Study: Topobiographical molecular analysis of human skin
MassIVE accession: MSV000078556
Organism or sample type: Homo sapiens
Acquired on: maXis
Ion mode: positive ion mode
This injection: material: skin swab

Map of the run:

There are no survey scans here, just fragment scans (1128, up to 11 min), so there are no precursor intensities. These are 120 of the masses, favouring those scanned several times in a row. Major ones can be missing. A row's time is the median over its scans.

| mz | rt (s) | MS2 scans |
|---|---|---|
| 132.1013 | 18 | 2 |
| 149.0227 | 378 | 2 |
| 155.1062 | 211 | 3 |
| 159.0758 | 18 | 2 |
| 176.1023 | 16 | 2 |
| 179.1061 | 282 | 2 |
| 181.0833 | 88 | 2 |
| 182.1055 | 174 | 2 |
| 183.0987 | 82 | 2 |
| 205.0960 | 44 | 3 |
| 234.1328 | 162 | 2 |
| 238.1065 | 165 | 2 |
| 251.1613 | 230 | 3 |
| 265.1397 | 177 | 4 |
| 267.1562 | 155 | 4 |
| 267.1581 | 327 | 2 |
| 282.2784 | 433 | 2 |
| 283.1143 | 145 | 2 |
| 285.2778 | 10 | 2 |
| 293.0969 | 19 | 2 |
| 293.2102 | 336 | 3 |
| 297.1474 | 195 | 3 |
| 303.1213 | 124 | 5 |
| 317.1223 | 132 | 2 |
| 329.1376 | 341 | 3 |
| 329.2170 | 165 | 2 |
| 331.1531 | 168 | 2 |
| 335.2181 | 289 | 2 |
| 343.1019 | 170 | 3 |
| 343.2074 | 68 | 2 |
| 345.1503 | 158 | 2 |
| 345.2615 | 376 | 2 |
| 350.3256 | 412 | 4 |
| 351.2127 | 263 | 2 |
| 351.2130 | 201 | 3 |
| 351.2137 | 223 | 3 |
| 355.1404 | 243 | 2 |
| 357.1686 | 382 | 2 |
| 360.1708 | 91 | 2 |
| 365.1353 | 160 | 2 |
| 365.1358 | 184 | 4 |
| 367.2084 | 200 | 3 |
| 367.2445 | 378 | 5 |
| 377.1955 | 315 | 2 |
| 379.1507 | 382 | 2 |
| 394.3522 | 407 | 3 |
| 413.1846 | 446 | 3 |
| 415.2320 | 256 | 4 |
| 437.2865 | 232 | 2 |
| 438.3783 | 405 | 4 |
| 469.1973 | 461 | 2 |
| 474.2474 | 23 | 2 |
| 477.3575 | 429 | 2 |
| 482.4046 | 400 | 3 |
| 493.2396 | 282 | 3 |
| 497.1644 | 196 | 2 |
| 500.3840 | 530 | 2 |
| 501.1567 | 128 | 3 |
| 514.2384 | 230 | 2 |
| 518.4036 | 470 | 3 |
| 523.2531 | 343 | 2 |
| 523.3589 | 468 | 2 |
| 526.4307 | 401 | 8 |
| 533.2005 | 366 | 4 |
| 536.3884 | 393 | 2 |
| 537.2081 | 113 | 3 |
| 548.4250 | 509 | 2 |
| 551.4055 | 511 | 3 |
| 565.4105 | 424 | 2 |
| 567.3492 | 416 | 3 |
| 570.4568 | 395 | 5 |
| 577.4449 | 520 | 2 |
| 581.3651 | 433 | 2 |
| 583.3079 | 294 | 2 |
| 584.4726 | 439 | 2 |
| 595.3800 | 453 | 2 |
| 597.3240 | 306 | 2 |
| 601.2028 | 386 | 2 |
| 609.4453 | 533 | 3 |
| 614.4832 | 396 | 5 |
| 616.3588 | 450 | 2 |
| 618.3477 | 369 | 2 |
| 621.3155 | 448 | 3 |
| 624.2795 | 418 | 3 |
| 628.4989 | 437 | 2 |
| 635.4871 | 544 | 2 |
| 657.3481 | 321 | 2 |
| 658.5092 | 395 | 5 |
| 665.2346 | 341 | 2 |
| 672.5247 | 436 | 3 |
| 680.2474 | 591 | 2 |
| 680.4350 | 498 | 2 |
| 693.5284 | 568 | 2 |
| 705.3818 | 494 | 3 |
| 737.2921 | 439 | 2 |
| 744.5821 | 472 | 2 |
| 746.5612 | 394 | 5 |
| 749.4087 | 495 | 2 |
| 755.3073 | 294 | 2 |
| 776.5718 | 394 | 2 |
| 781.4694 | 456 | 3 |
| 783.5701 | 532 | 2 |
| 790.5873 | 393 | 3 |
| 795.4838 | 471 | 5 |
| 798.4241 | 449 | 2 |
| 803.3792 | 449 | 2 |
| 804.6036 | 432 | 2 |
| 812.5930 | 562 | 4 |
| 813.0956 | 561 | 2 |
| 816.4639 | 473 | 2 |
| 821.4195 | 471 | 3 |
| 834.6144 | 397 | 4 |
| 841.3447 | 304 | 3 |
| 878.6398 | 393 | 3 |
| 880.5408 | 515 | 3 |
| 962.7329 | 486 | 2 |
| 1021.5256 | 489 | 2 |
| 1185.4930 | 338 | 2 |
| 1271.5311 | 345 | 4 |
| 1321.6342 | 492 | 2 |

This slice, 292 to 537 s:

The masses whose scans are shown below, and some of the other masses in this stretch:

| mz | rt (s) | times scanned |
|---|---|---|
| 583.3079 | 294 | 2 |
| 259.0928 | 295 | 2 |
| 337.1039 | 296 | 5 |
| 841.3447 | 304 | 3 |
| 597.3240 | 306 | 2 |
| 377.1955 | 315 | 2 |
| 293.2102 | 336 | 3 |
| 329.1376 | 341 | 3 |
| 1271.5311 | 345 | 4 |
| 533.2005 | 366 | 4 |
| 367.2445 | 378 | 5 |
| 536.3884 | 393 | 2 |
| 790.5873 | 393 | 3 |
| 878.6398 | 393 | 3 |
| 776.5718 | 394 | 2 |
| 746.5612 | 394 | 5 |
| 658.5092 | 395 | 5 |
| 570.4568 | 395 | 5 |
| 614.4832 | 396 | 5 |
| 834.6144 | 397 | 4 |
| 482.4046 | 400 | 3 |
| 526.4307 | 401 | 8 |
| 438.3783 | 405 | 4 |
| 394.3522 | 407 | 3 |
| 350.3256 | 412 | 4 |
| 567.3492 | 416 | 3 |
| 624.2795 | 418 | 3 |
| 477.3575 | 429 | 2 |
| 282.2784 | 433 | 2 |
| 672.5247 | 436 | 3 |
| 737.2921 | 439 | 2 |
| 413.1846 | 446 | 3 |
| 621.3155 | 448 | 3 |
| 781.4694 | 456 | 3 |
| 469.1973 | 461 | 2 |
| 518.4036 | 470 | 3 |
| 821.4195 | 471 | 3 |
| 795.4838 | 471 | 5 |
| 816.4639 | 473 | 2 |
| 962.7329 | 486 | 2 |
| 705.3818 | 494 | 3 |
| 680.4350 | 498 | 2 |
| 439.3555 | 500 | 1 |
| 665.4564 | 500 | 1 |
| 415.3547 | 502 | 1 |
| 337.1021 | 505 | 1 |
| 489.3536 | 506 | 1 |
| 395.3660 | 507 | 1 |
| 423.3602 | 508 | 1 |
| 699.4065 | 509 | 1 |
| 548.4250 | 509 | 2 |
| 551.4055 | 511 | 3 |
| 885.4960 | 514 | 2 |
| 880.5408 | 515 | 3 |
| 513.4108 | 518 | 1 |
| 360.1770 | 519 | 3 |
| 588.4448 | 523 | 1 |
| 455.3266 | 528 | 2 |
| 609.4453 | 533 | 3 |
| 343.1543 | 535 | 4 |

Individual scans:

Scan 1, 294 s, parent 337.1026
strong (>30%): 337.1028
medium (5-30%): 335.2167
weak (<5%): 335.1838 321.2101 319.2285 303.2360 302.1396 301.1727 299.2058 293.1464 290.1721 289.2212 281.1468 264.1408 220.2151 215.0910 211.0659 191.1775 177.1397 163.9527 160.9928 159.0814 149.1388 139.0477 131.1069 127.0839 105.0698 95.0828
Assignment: Best ion formula, uncertain: C18H18NaO5+. Another ion of the same compound would help confirm this.

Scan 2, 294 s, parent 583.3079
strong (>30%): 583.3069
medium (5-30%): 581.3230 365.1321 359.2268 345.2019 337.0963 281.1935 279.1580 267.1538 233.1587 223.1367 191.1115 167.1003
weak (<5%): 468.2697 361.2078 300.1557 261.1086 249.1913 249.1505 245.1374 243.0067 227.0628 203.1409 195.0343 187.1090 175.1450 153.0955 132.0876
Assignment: The ion is C28H48NaO11+. Another ion of the same compound would help confirm this.

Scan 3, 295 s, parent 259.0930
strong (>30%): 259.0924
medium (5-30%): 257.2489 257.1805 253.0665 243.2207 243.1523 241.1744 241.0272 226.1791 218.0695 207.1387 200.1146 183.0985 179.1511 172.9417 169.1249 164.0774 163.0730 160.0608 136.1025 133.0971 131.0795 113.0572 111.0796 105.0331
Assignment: The ion is C13H16NaO4+. Another ion of the same compound would help confirm this. Much of the strong signal is not assigned to this ion.

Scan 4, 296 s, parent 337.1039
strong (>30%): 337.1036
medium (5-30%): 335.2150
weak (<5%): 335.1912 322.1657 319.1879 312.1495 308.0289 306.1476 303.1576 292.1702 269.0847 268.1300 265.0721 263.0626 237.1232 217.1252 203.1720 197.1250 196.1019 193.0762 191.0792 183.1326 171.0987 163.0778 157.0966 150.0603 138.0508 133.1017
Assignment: Best ion formula, uncertain: C18H18NaO5+. Another ion of the same compound would help confirm this.

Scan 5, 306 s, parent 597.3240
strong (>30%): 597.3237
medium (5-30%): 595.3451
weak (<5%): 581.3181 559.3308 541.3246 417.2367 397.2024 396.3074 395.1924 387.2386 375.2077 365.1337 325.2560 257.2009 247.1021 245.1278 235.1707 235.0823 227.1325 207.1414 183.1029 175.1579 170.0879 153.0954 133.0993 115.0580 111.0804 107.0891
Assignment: Best ion formula, uncertain: C29H50NaO11+. Another ion of the same compound would help confirm this.

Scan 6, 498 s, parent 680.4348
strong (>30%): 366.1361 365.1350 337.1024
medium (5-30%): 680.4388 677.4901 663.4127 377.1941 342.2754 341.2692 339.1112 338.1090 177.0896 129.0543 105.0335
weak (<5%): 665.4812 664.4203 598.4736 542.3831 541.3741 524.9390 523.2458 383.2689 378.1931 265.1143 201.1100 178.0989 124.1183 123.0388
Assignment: Best ion formula, uncertain: C37H62NO10+. This scan alone may not settle the call.
Assigned peaks: 105.0335 C7H5O+; 129.0543 C6H9O3+; 177.0896 C11H13O2+; 338.1090 C12H20NO10+; 342.2754 C23H36NO+; 365.1350 C22H21O5+; 377.1941 C21H29O6+; 378.1931 C20H28NO6+; 541.3741 C30H53O8+; 663.4127 C37H59O10+ (loss of NH3); 680.4388 C37H62NO10+ precursor

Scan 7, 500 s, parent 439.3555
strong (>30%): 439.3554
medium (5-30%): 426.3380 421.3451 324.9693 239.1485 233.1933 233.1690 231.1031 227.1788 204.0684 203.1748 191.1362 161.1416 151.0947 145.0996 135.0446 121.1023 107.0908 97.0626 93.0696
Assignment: Best ion formula, uncertain: C30H47O2+. This scan alone may not settle the call.

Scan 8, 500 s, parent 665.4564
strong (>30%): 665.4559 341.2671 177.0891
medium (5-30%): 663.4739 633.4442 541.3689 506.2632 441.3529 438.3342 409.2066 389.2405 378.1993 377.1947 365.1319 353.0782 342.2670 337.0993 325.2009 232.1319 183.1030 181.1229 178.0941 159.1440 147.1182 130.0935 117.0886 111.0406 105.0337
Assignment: Best ion formula, uncertain: C36H66NaO9+.
Assigned peaks: 105.0337 C7H5O+; 111.0406 C4H8NaO2+; 117.0886 C6H13O2+; 181.1229 C11H17O2+; 325.2009 C18H29O5+; 377.1947 C19H30NaO6+; 665.4559 C36H66NaO9+ precursor

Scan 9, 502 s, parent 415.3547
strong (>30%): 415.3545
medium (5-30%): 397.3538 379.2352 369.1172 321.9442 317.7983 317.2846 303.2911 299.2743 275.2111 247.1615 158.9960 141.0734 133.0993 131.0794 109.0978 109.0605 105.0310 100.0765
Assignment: Best ion formula, uncertain: C28H47O2+. This scan alone may not settle the call.

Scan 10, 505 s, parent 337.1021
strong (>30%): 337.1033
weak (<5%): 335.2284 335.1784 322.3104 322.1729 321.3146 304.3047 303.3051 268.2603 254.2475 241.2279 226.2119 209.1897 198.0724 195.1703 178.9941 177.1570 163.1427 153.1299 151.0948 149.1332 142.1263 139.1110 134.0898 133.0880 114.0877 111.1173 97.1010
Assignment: Best ion formula, uncertain: C18H18NaO5+. Another ion of the same compound would help confirm this.

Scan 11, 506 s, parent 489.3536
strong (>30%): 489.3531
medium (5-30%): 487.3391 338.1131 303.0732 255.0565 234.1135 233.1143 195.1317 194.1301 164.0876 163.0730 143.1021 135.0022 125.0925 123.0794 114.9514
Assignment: Best ion formula, uncertain: C28H50NaO5+. Another ion of the same compound would help confirm this.

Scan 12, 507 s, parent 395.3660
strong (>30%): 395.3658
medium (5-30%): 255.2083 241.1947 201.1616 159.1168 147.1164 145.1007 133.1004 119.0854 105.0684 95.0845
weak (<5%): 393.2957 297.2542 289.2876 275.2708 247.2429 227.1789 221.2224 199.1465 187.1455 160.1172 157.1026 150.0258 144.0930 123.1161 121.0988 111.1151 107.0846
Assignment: Best ion formula, uncertain: C29H47+. Likely class: Steroids and steroid derivatives. This scan alone may not settle the call.
Assigned peaks: 95.0845 C7H11+; 105.0684 C8H9+; 107.0846 C8H11+; 111.1151 C8H15+; 119.0854 C9H11+; 121.0988 C9H13+; 123.1161 C9H15+; 133.1004 C10H13+; 145.1007 C11H13+; 147.1164 C11H15+; 159.1168 C12H15+; 187.1455 C14H19+; 199.1465 C15H19+; 201.1616 C15H21+; 227.1789 C17H23+; 241.1947 C18H25+; 247.2429 C18H31+; 255.2083 C19H27+; 275.2708 C20H35+; 289.2876 C21H37+; 297.2542 C22H33+ (loss of C7H14); 395.3658 C29H47+ precursor

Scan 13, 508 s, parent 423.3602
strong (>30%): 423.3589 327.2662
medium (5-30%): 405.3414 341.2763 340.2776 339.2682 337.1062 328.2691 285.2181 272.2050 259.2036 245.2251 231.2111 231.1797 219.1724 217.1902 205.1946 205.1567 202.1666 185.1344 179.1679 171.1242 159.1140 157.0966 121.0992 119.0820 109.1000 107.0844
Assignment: Best ion formula, uncertain: C30H47O+. This scan alone may not settle the call.
Assigned peaks: 107.0844 C8H11+; 109.1000 C8H13+; 121.0992 C9H13+; 159.1140 C12H15+; 205.1567 C14H21O+; 205.1946 C15H25+; 219.1724 C15H23O+; 231.2111 C17H27+; 245.2251 C18H29+; 259.2036 C18H27O+; 285.2181 C20H29O+; 327.2662 C23H35O+ (loss of C7H12); 339.2682 C24H35O+ (loss of C6H12); 423.3589 C30H47O+ precursor

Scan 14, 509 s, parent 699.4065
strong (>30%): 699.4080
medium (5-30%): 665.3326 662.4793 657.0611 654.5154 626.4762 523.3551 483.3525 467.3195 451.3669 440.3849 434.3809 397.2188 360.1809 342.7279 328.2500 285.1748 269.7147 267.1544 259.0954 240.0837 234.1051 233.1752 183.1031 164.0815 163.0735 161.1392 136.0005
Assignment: Best ion formula, uncertain: C38H60NaO10+. Another ion of the same compound would help confirm this.
Assigned peaks: 233.1752 C12H25O4+; 467.3195 C23H47O9+; 699.4080 C38H60NaO10+ precursor

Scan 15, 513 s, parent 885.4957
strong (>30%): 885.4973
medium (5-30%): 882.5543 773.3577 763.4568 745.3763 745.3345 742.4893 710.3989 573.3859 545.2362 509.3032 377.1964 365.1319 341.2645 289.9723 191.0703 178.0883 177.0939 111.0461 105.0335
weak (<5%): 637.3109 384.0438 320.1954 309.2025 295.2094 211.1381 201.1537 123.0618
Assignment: Ion C47H74NaO14+, likely [M+Na]+ of C47H74O14; structure open. Another ion of the same compound would help confirm this.
Assigned peaks: 105.0335 C7H5O+; 191.0703 C11H11O3+; 295.2094 C14H31O6+; 377.1964 C21H29O6+; 745.3345 C37H54NaO14+; 885.4973 C47H74NaO14+ precursor

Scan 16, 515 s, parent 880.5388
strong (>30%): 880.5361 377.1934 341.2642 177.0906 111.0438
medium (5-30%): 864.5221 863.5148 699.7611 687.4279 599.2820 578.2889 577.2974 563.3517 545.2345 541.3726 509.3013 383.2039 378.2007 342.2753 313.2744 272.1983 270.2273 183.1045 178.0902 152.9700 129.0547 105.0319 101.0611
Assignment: Appears at about the same time as scan 15, and the two masses fit one molecule, C47H74O14, as [M+Na]+ there and [M+NH4]+ here. That would make the ion C47H78NO14+.
Assigned peaks: 105.0319 C7H5O+; 111.0438 C6H7O2+; 129.0547 C6H9O3+; 177.0906 C11H13O2+; 272.1983 C18H26NO+; 341.2642 C20H37O4+; 342.2753 C23H36NO+; 377.1934 C21H29O6+; 383.2039 C20H31O7+; 541.3726 C30H53O8+; 563.3517 C32H51O8+; 577.2974 C31H45O10+; 578.2889 C30H44NO10+; 687.4279 C36H63O12+; 863.5148 C47H75O14+ (loss of NH3); 880.5361 C47H78NO14+ precursor

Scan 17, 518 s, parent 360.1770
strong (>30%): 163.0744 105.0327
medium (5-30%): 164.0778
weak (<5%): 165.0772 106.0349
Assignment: [M+NH4]+ of C20H22O5; probably Di(propylene glycol) dibenzoate, CC(COCC(C)OC(=O)c1ccccc1)OC(=O)c1ccccc1 or a near isomer. Likely class: Benzene and substituted derivatives.
Structure candidates for C20H22O5 [M+NH4]+, most likely first: Di(propylene glycol) dibenzoate, CC(COCC(C)OC(=O)c1ccccc1)OC(=O)c1ccccc1, p=34%; 2-(2-benzoyloxypropoxy)propyl benzoate, CC(COC(=O)c1ccccc1)OCC(C)OC(=O)c1ccccc1, p=14%; 2-(1-benzoyloxypropan-2-yloxy)propyl benzoate, CC(COC(=O)c1ccccc1)OC(C)COC(=O)c1ccccc1, p=6%; 3-(3-benzoyloxypropoxy)propyl benzoate, O=C(OCCCOCCCOC(=O)c1ccccc1)c1ccccc1, p=4%; other, p=42%
Assigned peaks: 105.0327 C7H5O+; 163.0744 C10H11O2+

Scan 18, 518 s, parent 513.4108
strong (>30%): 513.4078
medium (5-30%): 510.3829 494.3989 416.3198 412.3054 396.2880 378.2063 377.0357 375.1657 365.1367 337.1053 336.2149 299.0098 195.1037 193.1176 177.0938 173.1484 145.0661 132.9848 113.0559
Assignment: The ion is C28H58NaO6+. Another ion of the same compound would help confirm this.

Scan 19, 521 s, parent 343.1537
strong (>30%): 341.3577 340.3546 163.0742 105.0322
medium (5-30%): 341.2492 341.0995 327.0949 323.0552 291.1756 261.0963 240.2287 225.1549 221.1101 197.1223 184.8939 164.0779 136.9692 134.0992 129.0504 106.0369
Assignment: [M+H]+ of C20H22O5; probably Di(propylene glycol) dibenzoate, CC(COCC(C)OC(=O)c1ccccc1)OC(=O)c1ccccc1 or a near isomer. Likely class: Benzene and substituted derivatives.
Structure candidates for C20H22O5 [M+H]+, most likely first: Di(propylene glycol) dibenzoate, CC(COCC(C)OC(=O)c1ccccc1)OC(=O)c1ccccc1, p=46%; 2-(2-benzoyloxypropoxy)propyl benzoate, CC(COC(=O)c1ccccc1)OCC(C)OC(=O)c1ccccc1, p=14%; 2-(1-benzoyloxypropan-2-yloxy)propyl benzoate, CC(COC(=O)c1ccccc1)OC(C)COC(=O)c1ccccc1, p=7%; 3-(3-benzoyloxypropoxy)propyl benzoate, O=C(OCCCOCCCOC(=O)c1ccccc1)c1ccccc1, p=6%; other, p=27%
Assigned peaks: 105.0322 C7H5O+; 163.0742 C10H11O2+

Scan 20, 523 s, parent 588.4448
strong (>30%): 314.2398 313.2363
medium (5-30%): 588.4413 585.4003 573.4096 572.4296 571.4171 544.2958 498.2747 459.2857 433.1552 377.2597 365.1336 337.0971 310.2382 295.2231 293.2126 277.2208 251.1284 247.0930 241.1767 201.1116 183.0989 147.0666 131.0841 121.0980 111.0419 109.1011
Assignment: Ion C32H62NO8+, likely [M+NH4]+ of C32H58O8; structure open. Likely class: Fatty Acyls. This scan alone may not settle the call.
Assigned peaks: 109.1011 C8H13+; 111.0419 C6H7O2+; 131.0841 C10H11+; 183.0989 C10H15O3+; 201.1116 C10H17O4+; 241.1767 C14H25O3+; 247.0930 C14H15O4+; 251.1284 C14H19O4+; 295.2231 C18H31O3+; 310.2382 C18H32NO3+; 313.2363 C18H33O4+; 571.4171 C32H59O8+ (loss of NH3); 588.4413 C32H62NO8+ precursor

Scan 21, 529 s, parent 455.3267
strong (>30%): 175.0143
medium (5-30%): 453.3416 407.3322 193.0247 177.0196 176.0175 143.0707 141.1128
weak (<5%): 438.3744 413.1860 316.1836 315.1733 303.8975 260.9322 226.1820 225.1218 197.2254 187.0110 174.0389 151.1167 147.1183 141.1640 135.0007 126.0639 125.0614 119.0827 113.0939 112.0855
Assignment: Best ion formula, uncertain: C26H48O4P+.
Structure candidates for C26H47O4P [M+H]+, most likely first: bis(8-methylnonyl) phenyl phosphate, CC(C)CCCCCCCOP(=O)(OCCCCCCCC(C)C)Oc1ccccc1, p=15%; didecyl phenyl phosphate, CCCCCCCCCCOP(=O)(OCCCCCCCCCC)Oc1ccccc1, p=8%; other, p=77%
Assigned peaks: 175.0143 C6H8O4P+

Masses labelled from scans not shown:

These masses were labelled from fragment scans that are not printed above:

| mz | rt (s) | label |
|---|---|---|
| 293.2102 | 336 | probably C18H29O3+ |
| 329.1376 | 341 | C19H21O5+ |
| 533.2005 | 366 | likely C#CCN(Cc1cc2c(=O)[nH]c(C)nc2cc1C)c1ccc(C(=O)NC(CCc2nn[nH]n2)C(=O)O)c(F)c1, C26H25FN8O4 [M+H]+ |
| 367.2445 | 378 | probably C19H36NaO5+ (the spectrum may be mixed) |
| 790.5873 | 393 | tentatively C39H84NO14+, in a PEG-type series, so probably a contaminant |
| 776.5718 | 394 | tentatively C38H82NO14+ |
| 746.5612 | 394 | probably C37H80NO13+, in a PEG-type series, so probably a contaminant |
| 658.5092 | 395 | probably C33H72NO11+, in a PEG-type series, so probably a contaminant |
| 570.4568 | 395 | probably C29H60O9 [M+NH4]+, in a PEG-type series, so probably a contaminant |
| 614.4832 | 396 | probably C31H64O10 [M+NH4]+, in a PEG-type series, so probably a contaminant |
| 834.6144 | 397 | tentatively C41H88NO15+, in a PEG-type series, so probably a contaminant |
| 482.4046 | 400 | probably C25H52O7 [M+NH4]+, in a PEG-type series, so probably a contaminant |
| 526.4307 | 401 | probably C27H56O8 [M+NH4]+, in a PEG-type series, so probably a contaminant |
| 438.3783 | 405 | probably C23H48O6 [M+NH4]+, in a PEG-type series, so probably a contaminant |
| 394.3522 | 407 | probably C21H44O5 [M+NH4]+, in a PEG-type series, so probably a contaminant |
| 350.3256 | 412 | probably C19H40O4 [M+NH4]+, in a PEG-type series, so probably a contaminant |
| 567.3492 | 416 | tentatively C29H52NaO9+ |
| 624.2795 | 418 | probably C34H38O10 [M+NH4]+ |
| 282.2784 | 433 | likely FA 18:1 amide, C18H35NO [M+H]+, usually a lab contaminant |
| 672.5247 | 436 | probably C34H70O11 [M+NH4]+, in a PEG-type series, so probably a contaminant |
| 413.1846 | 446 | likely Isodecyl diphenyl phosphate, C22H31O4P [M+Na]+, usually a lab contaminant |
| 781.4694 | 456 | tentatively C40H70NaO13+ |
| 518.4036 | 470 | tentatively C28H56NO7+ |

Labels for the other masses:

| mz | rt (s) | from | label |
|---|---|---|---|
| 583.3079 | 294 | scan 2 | probably C28H48NaO11+ |
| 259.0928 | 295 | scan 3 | probably C13H16NaO4+ (the spectrum may be mixed) |
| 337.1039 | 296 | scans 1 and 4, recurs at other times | tentatively C18H18NaO5+ (perhaps background, or a peak's tail) |
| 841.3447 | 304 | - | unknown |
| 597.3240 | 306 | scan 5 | tentatively C29H50NaO11+ |
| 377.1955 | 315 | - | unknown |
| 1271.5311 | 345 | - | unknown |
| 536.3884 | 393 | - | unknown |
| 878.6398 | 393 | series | likely an ethoxylated polymer, one of a series with steps of C2H4O |
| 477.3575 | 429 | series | likely an ethoxylated polymer, one of a series with steps of C2H4O |
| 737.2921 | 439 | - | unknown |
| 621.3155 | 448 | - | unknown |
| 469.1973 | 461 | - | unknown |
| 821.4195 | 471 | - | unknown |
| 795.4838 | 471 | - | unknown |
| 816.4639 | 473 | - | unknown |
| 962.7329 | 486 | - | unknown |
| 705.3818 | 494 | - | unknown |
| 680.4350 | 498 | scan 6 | tentatively C37H62NO10+ |
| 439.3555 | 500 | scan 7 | tentatively C30H47O2+ |
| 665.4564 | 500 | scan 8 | tentatively C36H66NaO9+ |
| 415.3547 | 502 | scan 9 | tentatively C28H47O2+ |
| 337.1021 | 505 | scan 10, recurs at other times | tentatively C18H18NaO5+ (perhaps background, or a peak's tail) |
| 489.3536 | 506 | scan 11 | tentatively C28H50NaO5+ |
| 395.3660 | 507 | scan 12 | tentatively C29H47+ |
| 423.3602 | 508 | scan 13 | tentatively C30H47O+ |
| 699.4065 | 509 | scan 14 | tentatively C38H60NaO10+ |
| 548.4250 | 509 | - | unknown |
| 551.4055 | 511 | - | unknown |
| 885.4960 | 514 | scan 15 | probably C47H74O14 [M+Na]+ |
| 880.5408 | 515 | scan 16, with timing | probably [M+NH4]+ of the molecule that gives 885.4960 (C47H74O14) |
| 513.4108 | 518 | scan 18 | probably C28H58NaO6+ |
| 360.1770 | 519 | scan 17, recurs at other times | likely Di(propylene glycol) dibenzoate or an isomer, C20H22O5 [M+NH4]+, usually a lab contaminant (perhaps background, or a peak's tail) |
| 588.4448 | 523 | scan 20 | probably C32H58O8 [M+NH4]+ |
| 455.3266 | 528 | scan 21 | tentatively C26H48O4P+ |
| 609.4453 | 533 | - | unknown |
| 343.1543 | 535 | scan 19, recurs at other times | likely Di(propylene glycol) dibenzoate or an isomer, C20H22O5 [M+H]+, usually a lab contaminant (perhaps background, or a peak's tail) |

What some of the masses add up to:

- At 514 s, 2 masses probably come from one molecule, C47H74O14: 885.4960 [M+Na]+ and 880.5408 [M+NH4]+.